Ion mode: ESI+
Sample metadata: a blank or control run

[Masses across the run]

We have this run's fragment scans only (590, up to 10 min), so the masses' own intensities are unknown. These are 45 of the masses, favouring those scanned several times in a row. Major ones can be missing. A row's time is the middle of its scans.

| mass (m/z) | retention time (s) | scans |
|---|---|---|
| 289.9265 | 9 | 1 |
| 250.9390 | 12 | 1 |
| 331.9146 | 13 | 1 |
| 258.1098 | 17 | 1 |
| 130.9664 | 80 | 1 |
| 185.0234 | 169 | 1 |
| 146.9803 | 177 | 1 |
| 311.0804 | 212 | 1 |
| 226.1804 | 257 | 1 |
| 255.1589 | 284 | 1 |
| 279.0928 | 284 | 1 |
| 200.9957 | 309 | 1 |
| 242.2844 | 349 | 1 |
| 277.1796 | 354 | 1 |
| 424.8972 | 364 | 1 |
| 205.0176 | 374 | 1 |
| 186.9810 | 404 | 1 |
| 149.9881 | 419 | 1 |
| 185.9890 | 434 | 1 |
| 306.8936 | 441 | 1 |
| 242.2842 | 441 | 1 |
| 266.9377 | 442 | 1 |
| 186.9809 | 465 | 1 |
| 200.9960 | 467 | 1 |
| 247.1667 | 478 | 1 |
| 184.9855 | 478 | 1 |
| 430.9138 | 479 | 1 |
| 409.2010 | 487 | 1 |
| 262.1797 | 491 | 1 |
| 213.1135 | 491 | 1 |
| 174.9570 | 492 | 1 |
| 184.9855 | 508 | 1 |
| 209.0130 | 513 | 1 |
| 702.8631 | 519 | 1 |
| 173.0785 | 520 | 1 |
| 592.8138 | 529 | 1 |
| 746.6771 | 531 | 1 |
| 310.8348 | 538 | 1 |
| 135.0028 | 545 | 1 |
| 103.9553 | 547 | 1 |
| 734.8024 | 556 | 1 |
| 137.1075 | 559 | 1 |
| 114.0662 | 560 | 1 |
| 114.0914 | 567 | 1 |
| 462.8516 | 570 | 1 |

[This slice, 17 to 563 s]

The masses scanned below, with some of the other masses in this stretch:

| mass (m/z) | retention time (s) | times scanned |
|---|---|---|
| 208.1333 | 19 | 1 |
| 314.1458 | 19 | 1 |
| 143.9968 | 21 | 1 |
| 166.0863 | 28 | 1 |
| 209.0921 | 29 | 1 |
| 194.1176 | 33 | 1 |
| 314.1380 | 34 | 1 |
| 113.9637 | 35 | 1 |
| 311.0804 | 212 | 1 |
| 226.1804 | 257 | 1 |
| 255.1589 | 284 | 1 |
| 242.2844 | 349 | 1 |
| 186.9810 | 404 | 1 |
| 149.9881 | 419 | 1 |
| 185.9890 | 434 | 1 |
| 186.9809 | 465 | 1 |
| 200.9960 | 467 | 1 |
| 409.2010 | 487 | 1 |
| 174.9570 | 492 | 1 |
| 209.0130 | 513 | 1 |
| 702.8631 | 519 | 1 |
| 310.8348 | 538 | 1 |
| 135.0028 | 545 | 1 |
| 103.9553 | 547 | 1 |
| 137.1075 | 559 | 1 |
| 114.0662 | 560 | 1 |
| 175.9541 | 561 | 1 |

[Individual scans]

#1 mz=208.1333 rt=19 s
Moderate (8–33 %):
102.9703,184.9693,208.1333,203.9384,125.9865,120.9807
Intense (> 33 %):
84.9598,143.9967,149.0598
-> Tentative composition C12H18NO2+. Some main peaks are unassigned, so the spectrum may be mixed.

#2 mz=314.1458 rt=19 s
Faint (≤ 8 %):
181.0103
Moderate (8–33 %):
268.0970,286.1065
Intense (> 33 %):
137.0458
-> Tentative composition C12H20N5O5+. Another ion of the same compound would help confirm this.

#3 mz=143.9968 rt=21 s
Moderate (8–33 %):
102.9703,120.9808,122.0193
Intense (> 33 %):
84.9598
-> Likely inorganic or metal-containing ion.

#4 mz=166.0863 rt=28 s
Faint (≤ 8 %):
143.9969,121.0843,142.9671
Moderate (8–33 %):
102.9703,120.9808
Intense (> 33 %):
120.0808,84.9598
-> [M+H]+ of C9H11NO2; best candidate, uncertain: Phenylalanine, NC(Cc1ccccc1)C(=O)O.
Candidates for C9H11NO2 [M+H]+, with the chance of each: Phenylalanine, NC(Cc1ccccc1)C(=O)O (61%); other (39%)
Peak formulas, by exact mass: m/z 120.0808 C8H10N+ loss of CH2O2

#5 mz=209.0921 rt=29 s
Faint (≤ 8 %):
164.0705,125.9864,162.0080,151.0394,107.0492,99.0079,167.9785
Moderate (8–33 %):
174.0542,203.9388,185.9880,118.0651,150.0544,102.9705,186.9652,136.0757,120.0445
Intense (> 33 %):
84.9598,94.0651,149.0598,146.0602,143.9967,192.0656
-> Ion formula C10H13N2O3+; adduct and structure open.
Peak formulas, by exact mass: m/z 192.0656 C10H10NO3+ loss of NH3; m/z 174.0542 C10H8NO2+ loss of H2O + NH3; m/z 164.0705 C9H10NO2+ loss of CH3NO; m/z 151.0394 C8H7O3+ loss of C2H6N2; m/z 150.0544 C8H8NO2+ loss of C2H5NO; m/z 149.0598 C9H9O2+ loss of CH4N2O; m/z 146.0602 C9H8NO+ loss of CH5NO2; m/z 136.0757 C8H10NO+ loss of C2H3NO2; m/z 120.0445 C7H6NO+ loss of C3H7NO2; m/z 118.0651 C8H8N+ loss of C2H5NO3; m/z 107.0492 C7H7O+ loss of C3H6N2O2; m/z 99.0079 C4H3O3+ loss of C6H10N2; m/z 94.0651 C6H8N+ loss of C4H5NO3

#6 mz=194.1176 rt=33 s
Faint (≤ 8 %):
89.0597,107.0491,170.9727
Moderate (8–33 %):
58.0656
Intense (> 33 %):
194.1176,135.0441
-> [M]+ of C11H16NO2; best candidate, uncertain: (4-carboxyphenyl)methyl-trimethylazanium, C[N+](C)(C)Cc1ccc(C(=O)O)cc1.
Candidates for C11H16NO2 [M]+, with the chance of each: (4-carboxyphenyl)methyl-trimethylazanium, C[N+](C)(C)Cc1ccc(C(=O)O)cc1 (57%); (3-carboxyphenyl)methyl-trimethylazanium, C[N+](C)(C)Cc1cccc(C(=O)O)c1 (6%); other (37%)
Peak formulas, by exact mass: m/z 194.1176 C11H16NO2+ (precursor); m/z 135.0441 C8H7O2+ loss of C3H9N; m/z 107.0491 C7H7O+ loss of C4H9NO; m/z 58.0656 C3H8N+ loss of C8H8O2

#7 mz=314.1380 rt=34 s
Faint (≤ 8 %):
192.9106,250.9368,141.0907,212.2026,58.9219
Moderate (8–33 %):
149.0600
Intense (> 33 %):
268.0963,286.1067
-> [M+H]+ of C18H19NO4; probably Coumarin 314, CCOC(=O)c1cc2cc3c4c(c2oc1=O)CCCN4CCC3 or a near isomer.
Candidates for C18H19NO4 [M+H]+, with the chance of each: Coumarin 314, CCOC(=O)c1cc2cc3c4c(c2oc1=O)CCCN4CCC3 (46%); other (54%)
Peak formulas, by exact mass: m/z 286.1067 C16H16NO4+ loss of C2H4; m/z 268.0963 C16H14NO3+ loss of C2H6O; m/z 149.0600 C9H9O2+ loss of C9H11NO2; m/z 141.0907 C8H13O2+ loss of C10H7NO2

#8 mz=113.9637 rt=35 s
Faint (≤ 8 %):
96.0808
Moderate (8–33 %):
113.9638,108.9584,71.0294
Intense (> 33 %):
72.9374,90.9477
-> Reads as iron adduct ion (FeC2H4NO+).

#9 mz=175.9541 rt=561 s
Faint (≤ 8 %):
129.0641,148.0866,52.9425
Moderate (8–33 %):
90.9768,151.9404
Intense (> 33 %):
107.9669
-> Reads as salt cluster ion (CHNO5Na3+).

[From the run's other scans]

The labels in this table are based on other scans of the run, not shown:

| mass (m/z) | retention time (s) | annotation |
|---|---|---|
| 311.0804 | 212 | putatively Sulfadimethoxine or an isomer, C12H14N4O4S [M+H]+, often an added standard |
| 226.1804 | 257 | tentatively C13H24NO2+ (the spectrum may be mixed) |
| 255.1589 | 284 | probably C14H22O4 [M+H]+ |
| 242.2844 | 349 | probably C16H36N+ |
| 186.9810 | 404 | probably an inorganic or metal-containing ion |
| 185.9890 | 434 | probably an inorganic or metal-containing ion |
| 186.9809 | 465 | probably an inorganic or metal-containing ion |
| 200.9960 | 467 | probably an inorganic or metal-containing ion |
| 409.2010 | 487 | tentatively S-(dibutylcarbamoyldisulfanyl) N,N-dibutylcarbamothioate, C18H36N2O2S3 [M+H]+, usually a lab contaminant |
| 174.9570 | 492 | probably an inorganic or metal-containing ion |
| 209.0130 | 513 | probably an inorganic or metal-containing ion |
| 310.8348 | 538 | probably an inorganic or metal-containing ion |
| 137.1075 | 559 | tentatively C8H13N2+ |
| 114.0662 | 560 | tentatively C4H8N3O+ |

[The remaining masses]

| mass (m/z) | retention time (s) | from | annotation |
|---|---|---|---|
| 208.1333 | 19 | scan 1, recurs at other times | tentatively C12H18NO2+ (the spectrum may be mixed) (perhaps background, or a peak's tail) |
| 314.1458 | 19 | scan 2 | tentatively C12H20N5O5+ |
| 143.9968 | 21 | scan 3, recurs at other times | probably an inorganic or metal-containing ion (perhaps background, or a peak's tail) |
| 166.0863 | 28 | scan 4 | tentatively Phenylalanine, C9H11NO2 [M+H]+ |
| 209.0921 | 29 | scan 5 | C10H13N2O3+ |
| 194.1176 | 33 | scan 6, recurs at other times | tentatively (4-carboxyphenyl)methyl-trimethylazanium, C11H16NO2 [M]+, usually a lab contaminant (perhaps background, or a peak's tail) |
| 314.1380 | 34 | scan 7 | likely Coumarin 314 or an isomer, C18H19NO4 [M+H]+, usually a lab contaminant |
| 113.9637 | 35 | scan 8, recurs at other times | probably an iron adduct ion (perhaps background, or a peak's tail) |
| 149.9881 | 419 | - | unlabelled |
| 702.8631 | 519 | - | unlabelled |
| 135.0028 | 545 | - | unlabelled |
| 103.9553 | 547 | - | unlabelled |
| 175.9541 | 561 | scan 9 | probably a salt cluster ion |